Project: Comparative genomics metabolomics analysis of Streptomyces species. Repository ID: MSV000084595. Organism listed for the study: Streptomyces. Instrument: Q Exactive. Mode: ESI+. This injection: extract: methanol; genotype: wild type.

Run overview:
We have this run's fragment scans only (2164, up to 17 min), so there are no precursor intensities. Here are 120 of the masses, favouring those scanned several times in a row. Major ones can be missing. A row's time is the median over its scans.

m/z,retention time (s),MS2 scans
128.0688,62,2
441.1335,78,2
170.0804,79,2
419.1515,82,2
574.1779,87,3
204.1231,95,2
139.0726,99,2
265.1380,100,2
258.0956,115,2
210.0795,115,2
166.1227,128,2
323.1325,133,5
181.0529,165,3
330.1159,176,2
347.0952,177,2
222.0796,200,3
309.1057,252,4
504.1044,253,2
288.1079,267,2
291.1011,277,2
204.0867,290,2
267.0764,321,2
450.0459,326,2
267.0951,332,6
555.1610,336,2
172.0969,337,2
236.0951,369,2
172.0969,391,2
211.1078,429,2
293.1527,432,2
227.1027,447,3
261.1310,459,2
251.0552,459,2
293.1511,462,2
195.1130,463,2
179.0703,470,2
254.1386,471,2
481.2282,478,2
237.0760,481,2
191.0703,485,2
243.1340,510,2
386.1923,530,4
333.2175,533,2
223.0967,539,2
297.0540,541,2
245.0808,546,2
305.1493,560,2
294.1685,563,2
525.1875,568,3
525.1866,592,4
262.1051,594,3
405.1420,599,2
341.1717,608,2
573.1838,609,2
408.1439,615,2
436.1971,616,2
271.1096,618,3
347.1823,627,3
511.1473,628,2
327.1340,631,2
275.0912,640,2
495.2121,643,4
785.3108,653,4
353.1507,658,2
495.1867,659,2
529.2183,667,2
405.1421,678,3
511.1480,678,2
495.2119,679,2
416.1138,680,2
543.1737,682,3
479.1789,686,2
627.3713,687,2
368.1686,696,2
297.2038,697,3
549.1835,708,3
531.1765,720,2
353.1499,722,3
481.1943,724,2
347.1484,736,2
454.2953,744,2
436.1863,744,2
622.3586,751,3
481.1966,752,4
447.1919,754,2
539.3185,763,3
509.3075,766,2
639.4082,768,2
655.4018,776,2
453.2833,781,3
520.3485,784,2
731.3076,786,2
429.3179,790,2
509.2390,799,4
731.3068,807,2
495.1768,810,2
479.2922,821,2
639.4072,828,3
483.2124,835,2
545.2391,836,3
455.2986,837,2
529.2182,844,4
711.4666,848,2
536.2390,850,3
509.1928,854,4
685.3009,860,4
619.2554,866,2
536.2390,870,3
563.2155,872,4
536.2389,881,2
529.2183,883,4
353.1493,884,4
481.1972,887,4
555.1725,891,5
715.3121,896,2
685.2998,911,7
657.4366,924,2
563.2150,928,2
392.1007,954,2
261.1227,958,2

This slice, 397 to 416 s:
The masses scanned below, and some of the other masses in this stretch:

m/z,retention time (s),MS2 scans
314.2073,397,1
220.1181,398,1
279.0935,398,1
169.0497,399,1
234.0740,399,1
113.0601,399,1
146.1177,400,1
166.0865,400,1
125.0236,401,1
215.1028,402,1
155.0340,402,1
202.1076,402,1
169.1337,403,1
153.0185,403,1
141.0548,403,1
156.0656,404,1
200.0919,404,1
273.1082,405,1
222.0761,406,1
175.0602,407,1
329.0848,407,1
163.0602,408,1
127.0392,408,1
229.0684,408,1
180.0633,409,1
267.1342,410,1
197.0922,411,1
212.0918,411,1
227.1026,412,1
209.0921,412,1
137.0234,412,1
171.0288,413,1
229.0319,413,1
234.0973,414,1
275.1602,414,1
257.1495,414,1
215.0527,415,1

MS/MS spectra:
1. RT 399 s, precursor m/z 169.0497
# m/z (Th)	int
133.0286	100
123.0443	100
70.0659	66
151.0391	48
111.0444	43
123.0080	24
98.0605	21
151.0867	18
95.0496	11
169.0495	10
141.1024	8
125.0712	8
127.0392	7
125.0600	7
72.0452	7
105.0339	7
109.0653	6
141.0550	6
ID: Losses from the precursor: H2O to 151.0391, 2 H2O to 133.0286, CH2O2 to 123.0443, C2H6O to 123.0080. Low-mass fragments fit 151.0391 C8H7O3+, 141.0550 C7H9O3+, 127.0392 C6H7O3+, 125.0600 C7H9O2+, 123.0443 C7H7O2+, 111.0444 C6H7O2+, 109.0653 C7H9O+, 95.0496 C6H7O+.

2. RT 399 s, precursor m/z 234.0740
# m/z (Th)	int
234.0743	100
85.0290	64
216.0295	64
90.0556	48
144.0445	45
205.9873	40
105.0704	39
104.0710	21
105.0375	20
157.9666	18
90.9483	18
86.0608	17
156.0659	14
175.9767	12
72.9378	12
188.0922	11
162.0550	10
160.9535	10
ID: Best ion formula, uncertain: C10H13NNaO4+. Another ion of the same compound would help confirm this.
Peak formulas, by exact mass: 85.0290 C4H5O2+ | 86.0608 C4H8NO+ | 90.0556 C3H8NO2+ | 104.0710 C4H10NO2+ | 105.0704 C8H9+ | 144.0445 C9H6NO+ | 156.0659 C7H10NO3+ | 162.0550 C9H8NO2+ | 234.0743 C10H13NNaO4+ (precursor)

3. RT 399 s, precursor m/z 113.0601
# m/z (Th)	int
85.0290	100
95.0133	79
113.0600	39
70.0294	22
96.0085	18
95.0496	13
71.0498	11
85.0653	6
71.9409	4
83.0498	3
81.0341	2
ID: The ion is C6H9O2+.
Peak formulas, by exact mass: 71.0498 C4H7O+ | 85.0290 C4H5O2+ | 85.0653 C5H9O+ | 95.0496 C6H7O+ | 113.0600 C6H9O2+ (precursor)

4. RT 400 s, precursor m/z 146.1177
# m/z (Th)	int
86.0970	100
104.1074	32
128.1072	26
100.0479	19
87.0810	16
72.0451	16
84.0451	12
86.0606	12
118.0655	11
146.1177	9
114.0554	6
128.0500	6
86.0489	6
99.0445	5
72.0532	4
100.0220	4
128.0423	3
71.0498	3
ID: The ion is C7H16NO2+.
Peak formulas, by exact mass: 72.0451 C3H6NO+ | 84.0451 C4H6NO+ | 86.0606 C4H8NO+ | 86.0970 C5H12N+ | 87.0810 C5H11O+ | 104.1074 C5H14NO+ | 128.1072 C7H14NO+ | 146.1177 C7H16NO2+ (precursor)

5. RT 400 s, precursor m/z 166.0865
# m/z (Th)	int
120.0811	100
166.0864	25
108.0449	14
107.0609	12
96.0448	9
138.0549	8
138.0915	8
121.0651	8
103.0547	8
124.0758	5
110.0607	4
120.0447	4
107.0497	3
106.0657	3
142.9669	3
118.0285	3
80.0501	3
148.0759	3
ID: Likely formula C9H11NO2 ([M+H]+, ion C9H12NO2+).
Peak formulas, by exact mass: 96.0448 C5H6NO+ | 103.0547 C8H7+ | 108.0449 C6H6NO+ | 120.0811 C8H10N+ | 121.0651 C8H9O+ | 124.0758 C7H10NO+ | 138.0549 C7H8NO2+ | 138.0915 C8H12NO+ | 166.0864 C9H12NO2+ (precursor)
Structure candidates for C9H11NO2 [M+H]+, most likely first: 33% Phenylalanine, NC(Cc1ccccc1)C(=O)O | 67% none of these

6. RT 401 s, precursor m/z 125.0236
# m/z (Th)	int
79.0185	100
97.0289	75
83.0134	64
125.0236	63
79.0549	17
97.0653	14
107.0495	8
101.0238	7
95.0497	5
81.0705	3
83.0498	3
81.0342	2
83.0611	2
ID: Best ion formula, uncertain: C6H5O3+.
Peak formulas, by exact mass: 79.0185 C5H3O+ | 83.0134 C4H3O2+ | 97.0289 C5H5O2+ | 125.0236 C6H5O3+ (precursor)
Structure candidates, most likely first: 8% O=C1C=CC(O)=CC1=O as [M+H]+ (in silico) | 6% 2,5-Furandicarboxaldehyde, O=Cc1ccc(C=O)o1 as [M+H]+ | 5% cis,cis-muconic acid, O=C(O)C=CC=CC(=O)O as [M+H-H2O]+ | 3% 2-(5-oxofuran-2-ylidene)acetaldehyde, O=CC=C1C=CC(=O)O1 as [M+H]+ | 78% none of these

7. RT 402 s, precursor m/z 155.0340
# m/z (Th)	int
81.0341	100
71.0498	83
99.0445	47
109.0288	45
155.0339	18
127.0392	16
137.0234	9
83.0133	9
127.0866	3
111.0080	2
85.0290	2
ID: Level 2: patulin | C7H6O4 | [M+H]+ | O=C1C=C2C(=CCOC2O)O1.
Peak formulas, by exact mass: 71.0498 C4H7O+ | 81.0341 C5H5O+ | 83.0133 C4H3O2+ | 85.0290 C4H5O2+ | 99.0445 C5H7O2+ | 109.0288 C6H5O2+ | 111.0080 C5H3O3+ | 127.0392 C6H7O3+ | 137.0234 C7H5O3+ | 155.0339 C7H7O4+ (precursor)

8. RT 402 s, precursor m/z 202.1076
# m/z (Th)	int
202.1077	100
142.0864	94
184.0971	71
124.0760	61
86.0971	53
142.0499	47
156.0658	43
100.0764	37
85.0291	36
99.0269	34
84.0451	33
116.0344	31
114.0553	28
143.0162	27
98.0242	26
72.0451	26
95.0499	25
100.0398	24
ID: The ion is C9H16NO4+.
Peak formulas, by exact mass: 72.0451 C3H6NO+ | 84.0451 C4H6NO+ | 85.0291 C4H5O2+ | 86.0971 C5H12N+ | 95.0499 C6H7O+ | 98.0242 C4H4NO2+ | 100.0398 C4H6NO2+ | 100.0764 C5H10NO+ | 114.0553 C5H8NO2+ | 116.0344 C4H6NO3+ | 124.0760 C7H10NO+ | 142.0499 C6H8NO3+ | 142.0864 C7H12NO2+ | 156.0658 C7H10NO3+ | 184.0971 C9H14NO3+ | 202.1077 C9H16NO4+ (precursor)

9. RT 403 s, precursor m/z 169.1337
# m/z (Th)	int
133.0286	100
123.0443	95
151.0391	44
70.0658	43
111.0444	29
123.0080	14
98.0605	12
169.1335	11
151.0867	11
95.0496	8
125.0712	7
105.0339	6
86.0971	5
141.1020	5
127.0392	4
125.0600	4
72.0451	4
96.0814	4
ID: Best ion formula, uncertain: C9H17N2O+. This scan alone may not settle the call. Much of the strong signal is not assigned to this ion.

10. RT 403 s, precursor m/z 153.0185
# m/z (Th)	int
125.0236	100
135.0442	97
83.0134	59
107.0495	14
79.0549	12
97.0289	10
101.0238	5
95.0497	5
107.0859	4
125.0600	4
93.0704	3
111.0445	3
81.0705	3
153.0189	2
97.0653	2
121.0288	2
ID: Best ion formula, uncertain: C7H5O4+.
Peak formulas, by exact mass: 83.0134 C4H3O2+ | 97.0289 C5H5O2+ | 125.0236 C6H5O3+ | 153.0189 C7H5O4+ (precursor)

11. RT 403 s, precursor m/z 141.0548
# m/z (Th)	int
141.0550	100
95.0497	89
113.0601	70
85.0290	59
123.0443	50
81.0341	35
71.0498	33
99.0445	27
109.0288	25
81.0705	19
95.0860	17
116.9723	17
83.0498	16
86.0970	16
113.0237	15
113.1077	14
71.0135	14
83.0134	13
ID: Formula only (level 4): ion C7H9O3+; adduct uncertain.
Peak formulas, by exact mass: 71.0135 C3H3O2+ | 71.0498 C4H7O+ | 81.0341 C5H5O+ | 83.0134 C4H3O2+ | 83.0498 C5H7O+ | 85.0290 C4H5O2+ | 95.0497 C6H7O+ | 99.0445 C5H7O2+ | 109.0288 C6H5O2+ | 113.0237 C5H5O3+ | 113.0601 C6H9O2+ | 123.0443 C7H7O2+ | 141.0550 C7H9O3+ (precursor)

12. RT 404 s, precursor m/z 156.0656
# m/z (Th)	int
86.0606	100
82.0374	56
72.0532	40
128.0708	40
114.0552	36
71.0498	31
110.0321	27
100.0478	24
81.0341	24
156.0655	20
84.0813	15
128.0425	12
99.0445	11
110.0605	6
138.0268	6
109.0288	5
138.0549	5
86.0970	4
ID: The ion is C7H10NO3+.
Peak formulas, by exact mass: 71.0498 C4H7O+ | 81.0341 C5H5O+ | 84.0813 C5H10N+ | 86.0606 C4H8NO+ | 99.0445 C5H7O2+ | 109.0288 C6H5O2+ | 110.0605 C6H8NO+ | 114.0552 C5H8NO2+ | 128.0708 C6H10NO2+ | 138.0549 C7H8NO2+ | 156.0655 C7H10NO3+ (precursor)

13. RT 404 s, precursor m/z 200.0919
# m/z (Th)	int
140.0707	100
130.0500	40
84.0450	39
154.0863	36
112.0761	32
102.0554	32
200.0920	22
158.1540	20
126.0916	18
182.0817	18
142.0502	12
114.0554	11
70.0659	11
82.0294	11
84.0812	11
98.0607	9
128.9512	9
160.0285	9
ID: The ion is C9H14NO4+. Class: Carboxylic acids and derivatives.
Peak formulas, by exact mass: 70.0659 C4H8N+ | 82.0294 C4H4NO+ | 84.0450 C4H6NO+ | 84.0812 C5H10N+ | 98.0607 C5H8NO+ | 102.0554 C4H8NO2+ | 112.0761 C6H10NO+ | 114.0554 C5H8NO2+ | 126.0916 C7H12NO+ | 130.0500 C5H8NO3+ | 140.0707 C7H10NO2+ | 142.0502 C6H8NO3+ | 154.0863 C8H12NO2+ | 182.0817 C9H12NO3+ | 200.0920 C9H14NO4+ (precursor)

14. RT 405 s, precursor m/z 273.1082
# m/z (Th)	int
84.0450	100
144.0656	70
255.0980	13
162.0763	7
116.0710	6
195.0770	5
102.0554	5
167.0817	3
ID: The ion is C11H17N2O6+. Class: Carboxylic acids and derivatives.
Peak formulas, by exact mass: 84.0450 C4H6NO+ | 102.0554 C4H8NO2+ | 116.0710 C5H10NO2+ | 144.0656 C6H10NO3+ | 162.0763 C6H12NO4+ | 195.0770 C9H11N2O3+ | 255.0980 C11H15N2O5+

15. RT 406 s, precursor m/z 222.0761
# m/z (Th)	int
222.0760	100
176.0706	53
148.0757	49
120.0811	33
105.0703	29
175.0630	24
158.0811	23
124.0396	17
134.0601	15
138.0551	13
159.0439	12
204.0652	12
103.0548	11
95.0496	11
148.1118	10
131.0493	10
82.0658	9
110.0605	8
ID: Likely formula C11H11NO4 ([M+H]+, ion C11H12NO4+).
Peak formulas, by exact mass: 82.0658 C5H8N+ | 95.0496 C6H7O+ | 103.0548 C8H7+ | 105.0703 C8H9+ | 110.0605 C6H8NO+ | 120.0811 C8H10N+ | 124.0396 C6H6NO2+ | 131.0493 C9H7O+ | 134.0601 C8H8NO+ | 138.0551 C7H8NO2+ | 148.0757 C9H10NO+ | 159.0439 C10H7O2+ | 175.0630 C10H9NO2+• | 176.0706 C10H10NO2+ | 204.0652 C11H10NO3+ | 222.0760 C11H12NO4+ (precursor)

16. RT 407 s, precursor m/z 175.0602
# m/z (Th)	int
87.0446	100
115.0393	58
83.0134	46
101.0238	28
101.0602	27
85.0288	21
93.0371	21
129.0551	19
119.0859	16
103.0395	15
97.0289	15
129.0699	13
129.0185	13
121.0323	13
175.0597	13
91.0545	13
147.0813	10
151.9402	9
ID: The ion is C7H11O5+.
Peak formulas, by exact mass: 83.0134 C4H3O2+ | 85.0288 C4H5O2+ | 87.0446 C4H7O2+ | 97.0289 C5H5O2+ | 101.0238 C4H5O3+ | 101.0602 C5H9O2+ | 103.0395 C4H7O3+ | 115.0393 C5H7O3+ | 129.0185 C5H5O4+ | 129.0551 C6H9O3+ | 175.0597 C7H11O5+ (precursor)

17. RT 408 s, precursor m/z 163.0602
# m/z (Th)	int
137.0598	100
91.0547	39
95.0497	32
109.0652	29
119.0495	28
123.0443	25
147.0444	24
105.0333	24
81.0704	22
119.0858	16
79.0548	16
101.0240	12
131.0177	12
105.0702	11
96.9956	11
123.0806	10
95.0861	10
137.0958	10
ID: Best ion formula, uncertain: C6H11O5+. This scan alone may not settle the call. Much of the strong signal is not assigned to this ion.

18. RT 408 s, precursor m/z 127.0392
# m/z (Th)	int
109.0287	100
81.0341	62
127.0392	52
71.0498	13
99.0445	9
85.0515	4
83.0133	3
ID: The ion is C6H7O3+.
Peak formulas, by exact mass: 71.0498 C4H7O+ | 81.0341 C5H5O+ | 99.0445 C5H7O2+ | 109.0287 C6H5O2+ | 127.0392 C6H7O3+ (precursor)

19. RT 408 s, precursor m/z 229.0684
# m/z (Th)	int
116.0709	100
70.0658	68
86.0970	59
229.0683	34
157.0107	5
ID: Unknown.

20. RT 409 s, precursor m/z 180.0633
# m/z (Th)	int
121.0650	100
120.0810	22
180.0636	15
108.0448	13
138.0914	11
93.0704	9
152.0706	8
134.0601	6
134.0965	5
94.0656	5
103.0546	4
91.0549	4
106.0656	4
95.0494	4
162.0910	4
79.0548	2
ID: Best ion formula, uncertain: C7H11NNaO3+. Another ion of the same compound would help confirm this. Much of the strong signal is not assigned to this ion.

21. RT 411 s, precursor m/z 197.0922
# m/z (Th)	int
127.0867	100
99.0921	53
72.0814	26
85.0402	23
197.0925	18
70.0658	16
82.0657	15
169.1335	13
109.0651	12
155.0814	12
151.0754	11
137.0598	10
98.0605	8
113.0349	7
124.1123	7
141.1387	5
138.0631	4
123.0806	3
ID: The ion is C9H13N2O3+.
Peak formulas, by exact mass: 70.0658 C4H8N+ | 72.0814 C4H10N+ | 82.0657 C5H8N+ | 85.0402 C3H5N2O+ | 98.0605 C5H8NO+ | 99.0921 C5H11N2+ | 109.0651 C7H9O+ | 113.0349 C4H5N2O2+ | 127.0867 C6H11N2O+ | 137.0598 C8H9O2+ | 155.0814 C7H11N2O2+ | 197.0925 C9H13N2O3+ (precursor)

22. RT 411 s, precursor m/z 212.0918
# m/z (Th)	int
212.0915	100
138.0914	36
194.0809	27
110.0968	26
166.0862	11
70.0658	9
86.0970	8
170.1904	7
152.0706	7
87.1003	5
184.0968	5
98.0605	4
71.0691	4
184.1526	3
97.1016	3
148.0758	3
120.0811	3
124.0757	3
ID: Likely formula C10H13NO4 ([M+H]+, ion C10H14NO4+).
Peak formulas, by exact mass: 70.0658 C4H8N+ | 97.1016 C7H13+ | 98.0605 C5H8NO+ | 110.0968 C7H12N+ | 120.0811 C8H10N+ | 124.0757 C7H10NO+ | 138.0914 C8H12NO+ | 148.0758 C9H10NO+ | 152.0706 C8H10NO2+ | 166.0862 C9H12NO2+ | 184.0968 C9H14NO3+ | 194.0809 C10H12NO3+ | 212.0915 C10H14NO4+ (precursor)

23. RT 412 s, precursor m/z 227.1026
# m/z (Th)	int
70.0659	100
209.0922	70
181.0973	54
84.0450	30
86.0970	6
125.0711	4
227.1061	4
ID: Likely formula C10H14N2O4 ([M+H]+, ion C10H15N2O4+). Class: Carboxylic acids and derivatives.
Peak formulas, by exact mass: 70.0659 C4H8N+ | 84.0450 C4H6NO+ | 86.0970 C5H12N+ | 125.0711 C6H9N2O+ | 181.0973 C9H13N2O2+ | 209.0922 C10H13N2O3+
Structure candidates for C10H14N2O4 [M+H]+, most likely first: 58% Cyclo(Pro-Glu), O=C(O)CCC1NC(=O)C2CCCN2C1=O | 4% CC(C(=O)O)N1CC(=O)N2CCCC2C1=O | 38% none of these

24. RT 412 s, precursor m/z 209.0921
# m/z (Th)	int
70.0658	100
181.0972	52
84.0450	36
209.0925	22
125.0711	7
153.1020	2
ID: Comes out with scan 23, and the two masses fit one molecule, C10H14N2O4, as [M+H]+ there and [M+H-H2O]+ here. So this ion is probably C10H13N2O3+.
Peak formulas, by exact mass: 70.0658 C4H8N+ | 84.0450 C4H6NO+ | 125.0711 C6H9N2O+ | 181.0972 C9H13N2O2+ | 209.0925 C10H13N2O3+ (precursor)
Structure candidates, most likely first: 21% 1,7-diazatricyclo[7.3.0.03,7]dodecane-2,6,8-trione, O=C1C2CCC(=O)N2C(=O)C2CCCN12 as [M+H]+ | 10% Cyclo(Pro-Glu), O=C(O)CCC1NC(=O)C2CCCN2C1=O as [M+H-H2O]+ | 6% PyroGlu-Pro, O=C1CCC(C(=O)N2CCCC2C(=O)O)N1 as [M+H-H2O]+ | 63% none of these

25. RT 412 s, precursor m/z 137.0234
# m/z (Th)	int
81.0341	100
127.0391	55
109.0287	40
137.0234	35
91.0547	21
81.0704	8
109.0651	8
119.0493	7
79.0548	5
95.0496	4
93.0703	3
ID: The ion is C7H5O3+.
Peak formulas, by exact mass: 81.0341 C5H5O+ | 109.0287 C6H5O2+ | 137.0234 C7H5O3+ (precursor)

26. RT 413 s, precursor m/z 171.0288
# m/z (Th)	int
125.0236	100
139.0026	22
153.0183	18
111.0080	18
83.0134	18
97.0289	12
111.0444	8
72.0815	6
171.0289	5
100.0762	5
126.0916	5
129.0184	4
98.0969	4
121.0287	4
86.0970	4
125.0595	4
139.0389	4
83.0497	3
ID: The ion is C7H7O5+.
Peak formulas, by exact mass: 83.0134 C4H3O2+ | 97.0289 C5H5O2+ | 111.0080 C5H3O3+ | 125.0236 C6H5O3+ | 129.0184 C5H5O4+ | 153.0183 C7H5O4+ | 171.0289 C7H7O5+ (precursor)

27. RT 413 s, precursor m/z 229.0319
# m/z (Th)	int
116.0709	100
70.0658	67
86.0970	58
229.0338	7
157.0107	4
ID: No annotation.

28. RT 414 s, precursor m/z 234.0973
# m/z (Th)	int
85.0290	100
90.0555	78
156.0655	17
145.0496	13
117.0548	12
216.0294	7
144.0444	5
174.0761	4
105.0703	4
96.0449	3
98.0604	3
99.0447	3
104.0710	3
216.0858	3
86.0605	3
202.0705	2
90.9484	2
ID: Likely formula C9H15NO6 ([M+H]+, ion C9H16NO6+).
Peak formulas, by exact mass: 85.0290 C4H5O2+ | 90.0555 C3H8NO2+ | 117.0548 C5H9O3+ | 144.0444 C9H6NO+ | 145.0496 C6H9O4+ | 156.0655 C7H10NO3+ | 174.0761 C7H12NO4+

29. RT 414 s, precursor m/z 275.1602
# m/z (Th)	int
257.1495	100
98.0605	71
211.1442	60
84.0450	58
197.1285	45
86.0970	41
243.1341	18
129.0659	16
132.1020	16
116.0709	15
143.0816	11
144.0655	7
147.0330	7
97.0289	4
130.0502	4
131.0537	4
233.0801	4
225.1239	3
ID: Likely formula C12H22N2O5 ([M+H]+, ion C12H23N2O5+). Class: Carboxylic acids and derivatives.
Peak formulas, by exact mass: 84.0450 C4H6NO+ | 86.0970 C5H12N+ | 97.0289 C5H5O2+ | 98.0605 C5H8NO+ | 116.0709 C5H10NO2+ | 129.0659 C5H9N2O2+ | 130.0502 C5H8NO3+ | 132.1020 C6H14NO2+ | 143.0816 C6H11N2O2+ | 144.0655 C6H10NO3+ | 197.1285 C10H17N2O2+ | 211.1442 C11H19N2O2+ | 243.1341 C11H19N2O4+ | 257.1495 C12H21N2O4+

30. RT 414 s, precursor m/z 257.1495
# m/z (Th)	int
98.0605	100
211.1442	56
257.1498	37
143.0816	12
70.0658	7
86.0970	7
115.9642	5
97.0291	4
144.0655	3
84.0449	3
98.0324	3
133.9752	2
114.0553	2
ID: Elutes with scan 29, and together they fit one molecule, C12H22N2O5, as [M+H]+ there and [M+H-H2O]+ here. That would make the ion C12H21N2O4+.
Peak formulas, by exact mass: 70.0658 C4H8N+ | 86.0970 C5H12N+ | 98.0605 C5H8NO+ | 143.0816 C6H11N2O2+ | 211.1442 C11H19N2O2+ | 257.1498 C12H21N2O4+ (precursor)

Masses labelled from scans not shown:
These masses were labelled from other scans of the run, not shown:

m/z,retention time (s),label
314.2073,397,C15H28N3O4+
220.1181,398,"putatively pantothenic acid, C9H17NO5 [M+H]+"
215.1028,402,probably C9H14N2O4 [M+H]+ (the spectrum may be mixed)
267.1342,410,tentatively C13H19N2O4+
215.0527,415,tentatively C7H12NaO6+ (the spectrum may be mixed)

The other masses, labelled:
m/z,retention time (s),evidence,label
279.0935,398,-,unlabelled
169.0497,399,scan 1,unlabelled
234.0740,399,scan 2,tentatively C10H13NNaO4+
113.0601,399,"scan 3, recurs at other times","C6H9O2+ (perhaps background, or a peak's tail)"
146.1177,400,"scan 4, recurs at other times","C7H16NO2+ (perhaps background, or a peak's tail)"
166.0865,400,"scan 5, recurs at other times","probably C9H11NO2 [M+H]+ (perhaps background, or a peak's tail)"
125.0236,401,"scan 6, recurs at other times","tentatively C6H5O3+ (perhaps background, or a peak's tail)"
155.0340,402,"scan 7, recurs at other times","putatively patulin, C7H6O4 [M+H]+ (perhaps background, or a peak's tail)"
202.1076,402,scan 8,C9H16NO4+
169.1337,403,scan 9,tentatively C9H17N2O+ (the spectrum may be mixed)
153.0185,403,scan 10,tentatively C7H5O4+
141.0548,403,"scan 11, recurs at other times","C7H9O3+ (perhaps background, or a peak's tail)"
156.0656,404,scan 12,C7H10NO3+
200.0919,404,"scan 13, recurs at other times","C9H14NO4+ (perhaps background, or a peak's tail)"
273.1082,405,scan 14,C11H17N2O6+
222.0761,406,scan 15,probably C11H11NO4 [M+H]+
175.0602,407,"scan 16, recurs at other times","C7H11O5+ (perhaps background, or a peak's tail)"
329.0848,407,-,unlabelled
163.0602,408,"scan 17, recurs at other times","tentatively C6H11O5+ (the spectrum may be mixed) (perhaps background, or a peak's tail)"
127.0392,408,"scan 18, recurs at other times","C6H7O3+ (perhaps background, or a peak's tail)"
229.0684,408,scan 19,unlabelled
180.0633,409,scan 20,tentatively C7H11NNaO3+ (the spectrum may be mixed)
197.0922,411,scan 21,C9H13N2O3+
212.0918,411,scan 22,probably C10H13NO4 [M+H]+
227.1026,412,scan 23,probably C10H14N2O4 [M+H]+
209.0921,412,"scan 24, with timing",probably [M+H-H2O]+ of the molecule that gives 227.1026 (C10H14N2O4)
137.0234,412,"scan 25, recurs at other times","C7H5O3+ (perhaps background, or a peak's tail)"
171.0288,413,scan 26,C7H7O5+
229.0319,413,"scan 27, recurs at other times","unlabelled (perhaps background, or a peak's tail)"
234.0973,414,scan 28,probably C9H15NO6 [M+H]+
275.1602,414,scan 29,probably C12H22N2O5 [M+H]+
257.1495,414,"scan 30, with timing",probably [M+H-H2O]+ of the molecule that gives 275.1602 (C12H22N2O5)

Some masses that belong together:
- At 412 s, 2 masses probably come from one molecule, C10H14N2O4: 227.1026 [M+H]+ and 209.0921 [M+H-H2O]+.
- At 414 s, 2 masses probably come from one molecule, C12H22N2O5: 275.1602 [M+H]+ and 257.1495 [M+H-H2O]+.